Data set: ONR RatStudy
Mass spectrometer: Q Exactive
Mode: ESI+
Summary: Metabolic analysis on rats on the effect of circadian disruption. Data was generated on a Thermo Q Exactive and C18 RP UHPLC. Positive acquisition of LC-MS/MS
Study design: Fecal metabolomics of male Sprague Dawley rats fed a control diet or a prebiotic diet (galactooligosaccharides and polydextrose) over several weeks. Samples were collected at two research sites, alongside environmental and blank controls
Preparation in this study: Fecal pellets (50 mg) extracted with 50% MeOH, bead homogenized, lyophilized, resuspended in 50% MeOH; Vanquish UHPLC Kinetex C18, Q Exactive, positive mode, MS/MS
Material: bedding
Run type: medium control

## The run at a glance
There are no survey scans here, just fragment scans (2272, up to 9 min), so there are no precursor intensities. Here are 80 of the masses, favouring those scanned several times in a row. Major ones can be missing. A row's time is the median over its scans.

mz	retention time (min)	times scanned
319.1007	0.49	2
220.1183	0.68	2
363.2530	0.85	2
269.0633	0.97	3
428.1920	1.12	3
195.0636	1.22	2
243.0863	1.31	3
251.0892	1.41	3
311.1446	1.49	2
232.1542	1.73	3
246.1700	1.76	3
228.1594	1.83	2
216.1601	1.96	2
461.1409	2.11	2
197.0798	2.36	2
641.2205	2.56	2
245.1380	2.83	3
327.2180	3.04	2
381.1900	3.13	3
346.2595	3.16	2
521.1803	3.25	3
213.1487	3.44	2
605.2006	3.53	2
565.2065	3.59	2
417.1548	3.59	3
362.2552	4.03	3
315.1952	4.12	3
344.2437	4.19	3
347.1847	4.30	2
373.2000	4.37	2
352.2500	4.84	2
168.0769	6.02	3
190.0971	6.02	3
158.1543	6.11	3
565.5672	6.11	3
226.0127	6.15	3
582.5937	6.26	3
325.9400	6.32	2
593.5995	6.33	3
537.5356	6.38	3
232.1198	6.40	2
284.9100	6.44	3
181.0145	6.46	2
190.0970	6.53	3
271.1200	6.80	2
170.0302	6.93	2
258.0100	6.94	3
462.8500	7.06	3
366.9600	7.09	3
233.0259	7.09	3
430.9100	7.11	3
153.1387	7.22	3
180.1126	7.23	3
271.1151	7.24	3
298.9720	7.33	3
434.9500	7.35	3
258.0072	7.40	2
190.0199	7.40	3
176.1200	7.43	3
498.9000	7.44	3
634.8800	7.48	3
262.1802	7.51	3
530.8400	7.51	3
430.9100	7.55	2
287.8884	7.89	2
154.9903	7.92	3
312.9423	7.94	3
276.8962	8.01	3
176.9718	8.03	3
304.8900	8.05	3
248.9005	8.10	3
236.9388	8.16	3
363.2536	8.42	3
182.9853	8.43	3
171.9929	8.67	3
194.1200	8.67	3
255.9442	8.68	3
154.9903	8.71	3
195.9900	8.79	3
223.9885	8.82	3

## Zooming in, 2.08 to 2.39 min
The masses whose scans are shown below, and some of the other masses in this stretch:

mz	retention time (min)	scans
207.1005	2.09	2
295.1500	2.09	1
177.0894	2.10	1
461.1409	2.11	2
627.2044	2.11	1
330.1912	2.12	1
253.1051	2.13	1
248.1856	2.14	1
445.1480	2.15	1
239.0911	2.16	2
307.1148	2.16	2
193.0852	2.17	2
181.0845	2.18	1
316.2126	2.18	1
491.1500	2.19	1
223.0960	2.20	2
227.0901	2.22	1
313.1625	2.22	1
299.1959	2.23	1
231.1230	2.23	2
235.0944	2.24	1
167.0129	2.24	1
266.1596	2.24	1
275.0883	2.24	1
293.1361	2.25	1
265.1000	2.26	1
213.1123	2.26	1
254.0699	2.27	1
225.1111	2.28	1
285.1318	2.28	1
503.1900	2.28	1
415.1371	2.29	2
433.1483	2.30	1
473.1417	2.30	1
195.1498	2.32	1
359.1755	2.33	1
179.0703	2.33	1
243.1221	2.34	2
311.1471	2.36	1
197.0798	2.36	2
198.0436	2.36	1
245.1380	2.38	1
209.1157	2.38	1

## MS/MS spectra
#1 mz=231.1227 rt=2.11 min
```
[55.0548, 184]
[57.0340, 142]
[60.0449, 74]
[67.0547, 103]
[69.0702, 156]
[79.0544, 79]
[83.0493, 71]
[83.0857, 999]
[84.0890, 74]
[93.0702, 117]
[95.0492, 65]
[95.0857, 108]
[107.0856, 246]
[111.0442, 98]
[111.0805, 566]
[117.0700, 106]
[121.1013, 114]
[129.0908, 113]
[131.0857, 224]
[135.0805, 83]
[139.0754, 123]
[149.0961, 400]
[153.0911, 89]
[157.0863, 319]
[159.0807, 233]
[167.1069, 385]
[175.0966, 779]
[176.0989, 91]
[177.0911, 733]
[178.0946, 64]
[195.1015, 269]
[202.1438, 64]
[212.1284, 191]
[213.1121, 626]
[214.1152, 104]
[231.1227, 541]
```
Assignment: Likely formula C11H18O5 ([M+H]+, ion C11H19O5+). Estimated probability 0.77.
Possible structures for C11H18O5 [M+H]+ (probability):
  8-(oxiran-2-ylmethoxy)-8-oxooctanoic acid, O=C(O)CCCCCCC(=O)OCC1CO1: 25%
  not listed: 75%
Peaks:
  231.1227 = precursor
  213.1121 = C11H17O4+
  195.1015 = C11H15O3+
  177.0911 = C11H13O2+
  175.0966 = C8H15O4+
  167.1069 = C10H15O2+
  159.0807 = C11H11O+
  157.0863 = C8H13O3+
  153.0911 = C9H13O2+
  149.0961 = C10H13O+
  139.0754 = C8H11O2+
  135.0805 = C9H11O+
  131.0857 = C10H11+
  129.0908 = C7H13O2+
  121.1013 = C9H13+
  117.0700 = C9H9+
  111.0805 = C7H11O+
  111.0442 = C6H7O2+
  107.0856 = C8H11+
  95.0857 = C7H11+
  95.0492 = C6H7O+
  93.0702 = C7H9+
  83.0857 = C6H11+
  83.0493 = C5H7O+
  79.0544 = C6H7+
  69.0702 = C5H9+
  67.0547 = C5H7+
  57.0340 = C3H5O+
  55.0548 = C4H7+

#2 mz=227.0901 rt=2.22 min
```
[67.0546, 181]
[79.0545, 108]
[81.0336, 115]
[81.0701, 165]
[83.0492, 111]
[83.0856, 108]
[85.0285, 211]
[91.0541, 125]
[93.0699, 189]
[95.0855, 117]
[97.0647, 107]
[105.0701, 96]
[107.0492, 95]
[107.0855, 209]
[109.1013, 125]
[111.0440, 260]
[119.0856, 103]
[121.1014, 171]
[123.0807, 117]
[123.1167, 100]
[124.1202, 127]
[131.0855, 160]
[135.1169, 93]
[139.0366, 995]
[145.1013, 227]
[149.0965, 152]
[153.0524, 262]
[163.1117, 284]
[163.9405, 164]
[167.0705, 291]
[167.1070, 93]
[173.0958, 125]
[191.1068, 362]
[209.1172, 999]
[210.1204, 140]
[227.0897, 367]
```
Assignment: Ion formula probably C11H15O5+. This scan alone may not settle the call.

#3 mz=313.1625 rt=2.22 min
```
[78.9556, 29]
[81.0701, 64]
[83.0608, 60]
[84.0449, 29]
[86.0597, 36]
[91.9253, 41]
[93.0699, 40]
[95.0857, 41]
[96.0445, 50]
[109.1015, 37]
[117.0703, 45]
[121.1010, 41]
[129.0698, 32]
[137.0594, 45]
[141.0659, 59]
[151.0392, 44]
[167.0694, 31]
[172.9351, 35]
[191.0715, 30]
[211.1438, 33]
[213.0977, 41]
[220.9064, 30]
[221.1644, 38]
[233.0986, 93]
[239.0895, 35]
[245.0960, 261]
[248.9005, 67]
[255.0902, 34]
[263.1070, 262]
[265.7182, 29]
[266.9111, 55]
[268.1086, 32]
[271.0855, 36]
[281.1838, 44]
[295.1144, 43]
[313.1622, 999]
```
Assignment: By mass alone: 141.0659 C6H9N2O2+, 129.0698 C10H9+, 121.1010 C9H13+, 117.0703 C9H9+, 109.1015 C8H13+, 95.0857 C7H11+, 93.0699 C7H9+, 86.0597 C4H8NO+, 84.0449 C4H6NO+, 83.0608 C4H7N2+, 81.0701 C6H9+.

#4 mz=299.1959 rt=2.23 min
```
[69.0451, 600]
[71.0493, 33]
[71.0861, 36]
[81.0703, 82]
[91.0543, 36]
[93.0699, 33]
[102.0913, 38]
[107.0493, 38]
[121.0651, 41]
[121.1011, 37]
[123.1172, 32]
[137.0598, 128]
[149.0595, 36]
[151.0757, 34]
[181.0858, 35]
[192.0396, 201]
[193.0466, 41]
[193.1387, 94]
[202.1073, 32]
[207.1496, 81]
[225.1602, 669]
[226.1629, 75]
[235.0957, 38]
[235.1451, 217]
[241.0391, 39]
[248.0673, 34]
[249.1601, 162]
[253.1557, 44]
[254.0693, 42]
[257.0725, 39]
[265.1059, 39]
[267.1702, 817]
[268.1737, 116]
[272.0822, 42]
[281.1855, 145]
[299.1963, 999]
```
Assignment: Ion formula probably C15H27N2O4+. Estimated probability 0.83.
Peaks:
  299.1963 = precursor
  281.1855 = C15H25N2O3+
  267.1702 = C14H23N2O3+
  253.1557 = C13H21N2O3+
  249.1601 = C14H21N2O2+
  235.1451 = C13H19N2O2+
  225.1602 = C12H21N2O2+
  207.1496 = C12H19N2O+
  181.0858 = C10H13O3+
  151.0757 = C9H11O2+
  149.0595 = C9H9O2+
  137.0598 = C8H9O2+
  121.1011 = C9H13+
  121.0651 = C8H9O+
  107.0493 = C7H7O+
  102.0913 = C5H12NO+
  93.0699 = C7H9+
  91.0543 = C7H7+
  81.0703 = C6H9+
  71.0861 = C5H11+
  69.0451 = C3H5N2+

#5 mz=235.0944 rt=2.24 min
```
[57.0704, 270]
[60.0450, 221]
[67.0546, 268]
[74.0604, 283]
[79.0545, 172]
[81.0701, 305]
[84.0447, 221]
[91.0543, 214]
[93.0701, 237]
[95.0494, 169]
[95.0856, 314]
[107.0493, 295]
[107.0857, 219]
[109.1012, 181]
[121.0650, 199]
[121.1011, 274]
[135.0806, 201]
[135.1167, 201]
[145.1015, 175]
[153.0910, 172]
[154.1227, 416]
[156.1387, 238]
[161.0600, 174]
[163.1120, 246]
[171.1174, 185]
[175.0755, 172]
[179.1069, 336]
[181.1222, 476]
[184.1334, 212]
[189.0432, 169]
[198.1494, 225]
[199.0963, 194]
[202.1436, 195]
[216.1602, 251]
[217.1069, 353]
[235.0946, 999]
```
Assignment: Likely formula C11H16O4 ([M+Na]+, ion C11H16NaO4+). Another ion of the same compound would help confirm this. Estimated probability 0.78.
Peaks:
  235.0946 = precursor
  199.0963 = C10H15O4+
  175.0755 = C11H11O2+
  161.0600 = C10H9O2+
  153.0910 = C9H13O2+
  135.0806 = C9H11O+
  121.1011 = C9H13+
  121.0650 = C8H9O+
  109.1012 = C8H13+
  107.0857 = C8H11+
  107.0493 = C7H7O+
  95.0856 = C7H11+
  95.0494 = C6H7O+
  93.0701 = C7H9+
  91.0543 = C7H7+
  81.0701 = C6H9+
  79.0545 = C6H7+
  67.0546 = C5H7+
  57.0704 = C4H9+

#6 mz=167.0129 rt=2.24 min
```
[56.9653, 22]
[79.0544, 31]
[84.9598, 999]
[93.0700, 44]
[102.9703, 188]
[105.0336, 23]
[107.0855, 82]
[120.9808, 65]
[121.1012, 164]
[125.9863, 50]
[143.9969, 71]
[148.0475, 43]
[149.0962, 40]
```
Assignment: Probably not a sample metabolite as such: calcium adduct ion, CaC5H7N2O2+. This scan alone may not settle the call. Estimated probability 0.87.

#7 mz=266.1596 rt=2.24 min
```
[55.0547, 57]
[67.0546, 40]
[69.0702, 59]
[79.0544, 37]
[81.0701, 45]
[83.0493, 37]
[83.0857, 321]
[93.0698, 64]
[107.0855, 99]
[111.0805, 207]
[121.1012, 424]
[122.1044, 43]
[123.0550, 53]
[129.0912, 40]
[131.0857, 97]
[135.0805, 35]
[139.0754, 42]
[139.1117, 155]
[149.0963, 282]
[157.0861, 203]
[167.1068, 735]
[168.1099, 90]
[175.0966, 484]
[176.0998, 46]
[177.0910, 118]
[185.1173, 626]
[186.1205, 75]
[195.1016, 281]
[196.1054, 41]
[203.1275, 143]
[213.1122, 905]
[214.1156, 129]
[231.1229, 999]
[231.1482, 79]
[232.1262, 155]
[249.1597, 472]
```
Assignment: Tentatively 2,3-dihydroxyundecanedioic acid, O=C(O)CCCCCCCC(O)C(O)C(=O)O or a related isomer (C11H20O6, [M+NH4]+). Estimated probability 0.50.
Possible structures for C11H20O6 [M+NH4]+ (probability):
  2,3-dihydroxyundecanedioic acid, O=C(O)CCCCCCCC(O)C(O)C(=O)O: 24%
  not listed: 76%
Peaks:
  231.1229 = C11H19O5+
  213.1122 = C11H17O4+
  203.1275 = C10H19O4+
  195.1016 = C11H15O3+
  185.1173 = C10H17O3+
  177.0910 = C11H13O2+
  175.0966 = C8H15O4+
  167.1068 = C10H15O2+
  157.0861 = C8H13O3+
  149.0963 = C10H13O+
  139.1117 = C9H15O+
  139.0754 = C8H11O2+
  131.0857 = C10H11+
  129.0912 = C7H13O2+
  121.1012 = C9H13+
  111.0805 = C7H11O+
  107.0855 = C8H11+
  93.0698 = C7H9+
  83.0857 = C6H11+
  81.0701 = C6H9+
  69.0702 = C5H9+
  67.0546 = C5H7+
  55.0547 = C4H7+

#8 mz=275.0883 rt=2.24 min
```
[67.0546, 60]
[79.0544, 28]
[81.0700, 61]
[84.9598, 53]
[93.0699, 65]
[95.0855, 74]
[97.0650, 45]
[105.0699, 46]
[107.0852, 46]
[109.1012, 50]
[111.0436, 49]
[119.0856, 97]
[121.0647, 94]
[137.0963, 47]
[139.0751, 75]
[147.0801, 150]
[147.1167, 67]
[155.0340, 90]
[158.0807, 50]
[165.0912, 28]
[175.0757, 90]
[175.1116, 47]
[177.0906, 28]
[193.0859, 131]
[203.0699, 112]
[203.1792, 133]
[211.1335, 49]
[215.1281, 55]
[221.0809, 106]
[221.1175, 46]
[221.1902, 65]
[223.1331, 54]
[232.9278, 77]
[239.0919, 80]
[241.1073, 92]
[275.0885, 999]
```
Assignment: Elutes with scan 1, and the two masses fit one molecule, C11H18O5, as [M+H]+ there and [M+2Na-H]+ here. From this scan alone: Ion formula probably C13H16NaO5+. Another ion of the same compound would help confirm this. Estimated probability 0.79.
Peaks:
  275.0885 = precursor
  239.0919 = C12H15O5+
  221.0809 = C12H13O4+
  203.0699 = C12H11O3+
  193.0859 = C11H13O3+
  177.0906 = C11H13O2+
  175.0757 = C11H11O2+
  165.0912 = C10H13O2+
  155.0340 = C7H7O4+
  147.1167 = C11H15+
  147.0801 = C10H11O+
  139.0751 = C8H11O2+
  137.0963 = C9H13O+
  121.0647 = C8H9O+
  119.0856 = C9H11+
  111.0436 = C6H7O2+
  109.1012 = C8H13+
  107.0852 = C8H11+
  105.0699 = C8H9+
  97.0650 = C6H9O+
  95.0855 = C7H11+
  93.0699 = C7H9+
  81.0700 = C6H9+
  79.0544 = C6H7+
  67.0546 = C5H7+

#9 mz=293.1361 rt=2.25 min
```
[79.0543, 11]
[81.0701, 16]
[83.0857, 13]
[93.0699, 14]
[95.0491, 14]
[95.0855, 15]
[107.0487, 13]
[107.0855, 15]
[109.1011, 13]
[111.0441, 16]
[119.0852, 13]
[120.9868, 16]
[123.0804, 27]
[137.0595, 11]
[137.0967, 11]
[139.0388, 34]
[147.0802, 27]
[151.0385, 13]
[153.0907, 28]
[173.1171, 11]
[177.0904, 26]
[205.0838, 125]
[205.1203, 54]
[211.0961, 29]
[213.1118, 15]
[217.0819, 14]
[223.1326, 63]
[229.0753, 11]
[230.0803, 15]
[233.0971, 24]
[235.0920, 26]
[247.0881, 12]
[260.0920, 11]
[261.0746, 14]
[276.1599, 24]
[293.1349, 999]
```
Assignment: Ion formula probably C14H22NaO5+. Estimated probability 0.82.
Peaks:
  293.1349 = precursor
  223.1326 = C13H19O3+
  213.1118 = C11H17O4+
  211.0961 = C11H15O4+
  205.1203 = C11H18NaO2+
  205.0838 = C10H14NaO3+
  177.0904 = C11H13O2+
  173.1171 = C9H17O3+
  153.0907 = C9H13O2+
  151.0385 = C8H7O3+
  147.0802 = C10H11O+
  139.0388 = C7H7O3+
  137.0967 = C9H13O+
  137.0595 = C8H9O2+
  123.0804 = C8H11O+
  119.0852 = C9H11+
  111.0441 = C6H7O2+
  109.1011 = C8H13+
  107.0855 = C8H11+
  107.0487 = C7H7O+
  95.0855 = C7H11+
  95.0491 = C6H7O+
  93.0699 = C7H9+
  83.0857 = C6H11+
  81.0701 = C6H9+
  79.0543 = C6H7+

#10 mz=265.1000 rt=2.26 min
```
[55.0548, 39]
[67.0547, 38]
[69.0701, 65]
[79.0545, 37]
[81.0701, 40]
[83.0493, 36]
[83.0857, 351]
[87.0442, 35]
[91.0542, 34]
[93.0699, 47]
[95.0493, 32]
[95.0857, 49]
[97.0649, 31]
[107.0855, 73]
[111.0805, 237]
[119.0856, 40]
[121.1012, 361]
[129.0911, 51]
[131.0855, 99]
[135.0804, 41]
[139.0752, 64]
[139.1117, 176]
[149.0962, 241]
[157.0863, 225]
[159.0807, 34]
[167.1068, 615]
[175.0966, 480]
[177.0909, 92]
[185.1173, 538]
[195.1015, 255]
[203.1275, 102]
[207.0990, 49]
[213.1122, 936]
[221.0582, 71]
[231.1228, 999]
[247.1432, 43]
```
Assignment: By mass alone: 131.0855 C10H11+, 121.1012 C9H13+, 107.0855 C8H11+, 83.0857 C6H11+, 69.0701 C5H9+.

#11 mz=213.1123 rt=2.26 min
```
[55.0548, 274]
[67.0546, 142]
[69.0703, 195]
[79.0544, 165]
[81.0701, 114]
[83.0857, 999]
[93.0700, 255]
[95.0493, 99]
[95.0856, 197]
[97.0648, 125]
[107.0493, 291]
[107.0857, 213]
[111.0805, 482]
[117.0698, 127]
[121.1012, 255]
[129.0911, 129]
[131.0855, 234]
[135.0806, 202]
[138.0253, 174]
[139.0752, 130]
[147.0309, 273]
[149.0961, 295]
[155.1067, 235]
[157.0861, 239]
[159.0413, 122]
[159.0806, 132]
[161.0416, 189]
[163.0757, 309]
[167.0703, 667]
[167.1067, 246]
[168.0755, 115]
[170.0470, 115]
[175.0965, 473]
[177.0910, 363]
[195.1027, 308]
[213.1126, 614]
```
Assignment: Ion formula C11H17O4+; adduct and structure open. Estimated probability 1.00.
Peaks:
  213.1126 = precursor
  195.1027 = C11H15O3+
  177.0910 = C11H13O2+
  175.0965 = C8H15O4+
  167.1067 = C10H15O2+
  167.0703 = C9H11O3+
  163.0757 = C10H11O2+
  159.0806 = C11H11O+
  157.0861 = C8H13O3+
  155.1067 = C9H15O2+
  149.0961 = C10H13O+
  139.0752 = C8H11O2+
  135.0806 = C9H11O+
  131.0855 = C10H11+
  129.0911 = C7H13O2+
  121.1012 = C9H13+
  117.0698 = C9H9+
  111.0805 = C7H11O+
  107.0857 = C8H11+
  107.0493 = C7H7O+
  97.0648 = C6H9O+
  95.0856 = C7H11+
  95.0493 = C6H7O+
  93.0700 = C7H9+
  83.0857 = C6H11+
  81.0701 = C6H9+
  79.0544 = C6H7+
  69.0703 = C5H9+
  67.0546 = C5H7+
  55.0548 = C4H7+

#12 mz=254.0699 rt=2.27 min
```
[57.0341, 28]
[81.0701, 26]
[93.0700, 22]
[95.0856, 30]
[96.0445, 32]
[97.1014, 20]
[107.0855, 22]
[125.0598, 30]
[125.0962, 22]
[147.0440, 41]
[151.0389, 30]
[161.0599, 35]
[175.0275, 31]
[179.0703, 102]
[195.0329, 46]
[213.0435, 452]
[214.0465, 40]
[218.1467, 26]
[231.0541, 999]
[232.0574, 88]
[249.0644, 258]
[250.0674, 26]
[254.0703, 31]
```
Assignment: Reads as metal adduct ion. Estimated probability 0.73.

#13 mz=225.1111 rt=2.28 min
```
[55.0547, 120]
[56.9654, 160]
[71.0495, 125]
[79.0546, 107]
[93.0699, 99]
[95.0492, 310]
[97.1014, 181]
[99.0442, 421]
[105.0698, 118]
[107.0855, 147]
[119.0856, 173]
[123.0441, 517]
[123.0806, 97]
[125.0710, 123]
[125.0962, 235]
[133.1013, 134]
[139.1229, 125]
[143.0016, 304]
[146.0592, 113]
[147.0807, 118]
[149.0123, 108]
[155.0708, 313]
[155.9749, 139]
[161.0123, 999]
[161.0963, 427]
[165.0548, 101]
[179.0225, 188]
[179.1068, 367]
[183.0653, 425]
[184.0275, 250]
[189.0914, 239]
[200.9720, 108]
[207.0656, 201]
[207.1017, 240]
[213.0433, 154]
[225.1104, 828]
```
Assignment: Neutral losses: H2O to 207.1017, C3H6 to 183.0653, CH2O2 to 179.1068, CH2O2 + H2O to 161.0963. By mass alone: 155.0708 C8H11O3+, 133.1013 C10H13+, 119.0856 C9H11+, 107.0855 C8H11+, 105.0698 C8H9+, 97.1014 C7H13+, 93.0699 C7H9+, 79.0546 C6H7+, 71.0495 C4H7O+, 55.0547 C4H7+.

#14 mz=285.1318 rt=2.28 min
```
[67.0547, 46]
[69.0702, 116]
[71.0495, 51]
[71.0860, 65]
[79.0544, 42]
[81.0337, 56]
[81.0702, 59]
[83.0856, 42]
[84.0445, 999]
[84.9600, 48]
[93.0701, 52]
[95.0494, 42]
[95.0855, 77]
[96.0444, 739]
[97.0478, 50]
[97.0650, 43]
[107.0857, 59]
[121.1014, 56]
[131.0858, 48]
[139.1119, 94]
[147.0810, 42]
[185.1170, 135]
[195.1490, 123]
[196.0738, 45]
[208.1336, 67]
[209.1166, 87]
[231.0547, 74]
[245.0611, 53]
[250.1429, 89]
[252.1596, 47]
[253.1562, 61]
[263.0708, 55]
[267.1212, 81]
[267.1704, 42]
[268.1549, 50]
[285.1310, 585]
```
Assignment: By mass alone: 121.1014 C9H13+, 107.0857 C8H11+, 95.0855 C7H11+, 93.0701 C7H9+, 84.0445 C4H6NO+, 81.0702 C6H9+, 71.0860 C5H11+, 71.0495 C4H7O+, 69.0702 C5H9+. Commonly read as 84.0445 (glutamate or glutamine fragment), though other structures fit.

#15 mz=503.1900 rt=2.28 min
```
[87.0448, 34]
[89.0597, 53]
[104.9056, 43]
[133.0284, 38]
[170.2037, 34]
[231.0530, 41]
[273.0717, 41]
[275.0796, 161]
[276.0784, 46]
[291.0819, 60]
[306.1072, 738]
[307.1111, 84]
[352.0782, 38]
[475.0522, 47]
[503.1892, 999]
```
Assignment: Ion formula C26H31O10+; adduct and structure open. This scan alone may not settle the call.

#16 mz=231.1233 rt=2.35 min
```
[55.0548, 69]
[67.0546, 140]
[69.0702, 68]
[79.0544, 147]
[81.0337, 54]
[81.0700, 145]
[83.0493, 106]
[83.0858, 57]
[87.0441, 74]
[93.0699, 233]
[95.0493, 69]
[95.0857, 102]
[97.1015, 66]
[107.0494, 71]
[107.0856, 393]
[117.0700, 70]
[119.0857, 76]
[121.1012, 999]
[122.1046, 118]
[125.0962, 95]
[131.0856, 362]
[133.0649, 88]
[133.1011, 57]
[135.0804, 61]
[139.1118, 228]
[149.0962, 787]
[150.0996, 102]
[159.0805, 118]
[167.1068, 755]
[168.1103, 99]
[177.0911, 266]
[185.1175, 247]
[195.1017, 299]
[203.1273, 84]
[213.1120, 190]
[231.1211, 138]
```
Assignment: Elutes with scan 7, and the two masses fit one molecule, C11H20O6, as [M+NH4]+ there and [M+H-H2O]+ here. The ion is then C11H19O5+.
Peaks:
  231.1211 = precursor
  213.1120 = C11H17O4+
  203.1273 = C10H19O4+
  195.1017 = C11H15O3+
  185.1175 = C10H17O3+
  177.0911 = C11H13O2+
  167.1068 = C10H15O2+
  159.0805 = C11H11O+
  149.0962 = C10H13O+
  139.1118 = C9H15O+
  135.0804 = C9H11O+
  133.1011 = C10H13+
  133.0649 = C9H9O+
  131.0856 = C10H11+
  125.0962 = C8H13O+
  121.1012 = C9H13+
  119.0857 = C9H11+
  117.0700 = C9H9+
  107.0856 = C8H11+
  107.0494 = C7H7O+
  97.1015 = C7H13+
  95.0857 = C7H11+
  95.0493 = C6H7O+
  93.0699 = C7H9+
  87.0441 = C4H7O2+
  83.0858 = C6H11+
  83.0493 = C5H7O+
  81.0700 = C6H9+
  81.0337 = C5H5O+
  79.0544 = C6H7+
  69.0702 = C5H9+
  67.0546 = C5H7+
  55.0548 = C4H7+

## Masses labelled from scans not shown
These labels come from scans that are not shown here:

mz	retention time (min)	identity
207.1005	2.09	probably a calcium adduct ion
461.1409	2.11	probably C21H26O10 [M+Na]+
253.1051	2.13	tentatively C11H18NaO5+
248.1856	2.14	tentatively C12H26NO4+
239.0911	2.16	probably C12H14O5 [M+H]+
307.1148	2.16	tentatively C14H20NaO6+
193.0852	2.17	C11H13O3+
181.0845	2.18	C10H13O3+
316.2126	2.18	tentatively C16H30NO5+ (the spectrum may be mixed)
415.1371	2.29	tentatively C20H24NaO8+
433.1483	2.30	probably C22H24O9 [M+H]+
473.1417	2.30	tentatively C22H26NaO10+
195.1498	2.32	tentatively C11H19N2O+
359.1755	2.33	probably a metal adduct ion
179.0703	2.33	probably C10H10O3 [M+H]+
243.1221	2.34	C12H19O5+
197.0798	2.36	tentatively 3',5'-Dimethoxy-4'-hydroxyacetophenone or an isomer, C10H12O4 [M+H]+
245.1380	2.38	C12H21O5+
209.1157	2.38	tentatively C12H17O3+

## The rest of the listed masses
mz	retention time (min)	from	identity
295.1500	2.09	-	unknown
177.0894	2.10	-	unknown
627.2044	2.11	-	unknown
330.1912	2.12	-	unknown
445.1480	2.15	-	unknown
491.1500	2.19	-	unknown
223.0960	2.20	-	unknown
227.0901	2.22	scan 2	tentatively C11H15O5+
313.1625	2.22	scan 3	unknown
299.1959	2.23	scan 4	tentatively C15H27N2O4+
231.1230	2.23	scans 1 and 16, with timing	probably [M+H-H2O]+ of the molecule that gives 266.1596 (tentatively 2,3-dihydroxyundecanedioic acid or an isomer)
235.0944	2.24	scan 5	probably C11H16O4 [M+Na]+
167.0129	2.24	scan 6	probably a calcium adduct ion
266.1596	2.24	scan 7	tentatively 2,3-dihydroxyundecanedioic acid or an isomer, C11H20O6 [M+NH4]+
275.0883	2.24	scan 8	tentatively C13H16NaO5+
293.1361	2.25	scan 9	tentatively C14H22NaO5+
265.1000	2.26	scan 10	unknown
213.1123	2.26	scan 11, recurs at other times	C11H17O4+ (perhaps background, or a peak's tail)
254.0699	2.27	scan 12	probably a metal adduct ion
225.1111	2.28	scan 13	unknown
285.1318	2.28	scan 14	unknown
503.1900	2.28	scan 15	probably C26H31O10+
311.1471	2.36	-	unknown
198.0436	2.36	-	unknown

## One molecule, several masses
- At 2.24 min, 2 masses probably come from one molecule, tentatively 2,3-dihydroxyundecanedioic acid or an isomer (C11H20O6): 266.1596 [M+NH4]+ and 231.1230 [M+H-H2O]+.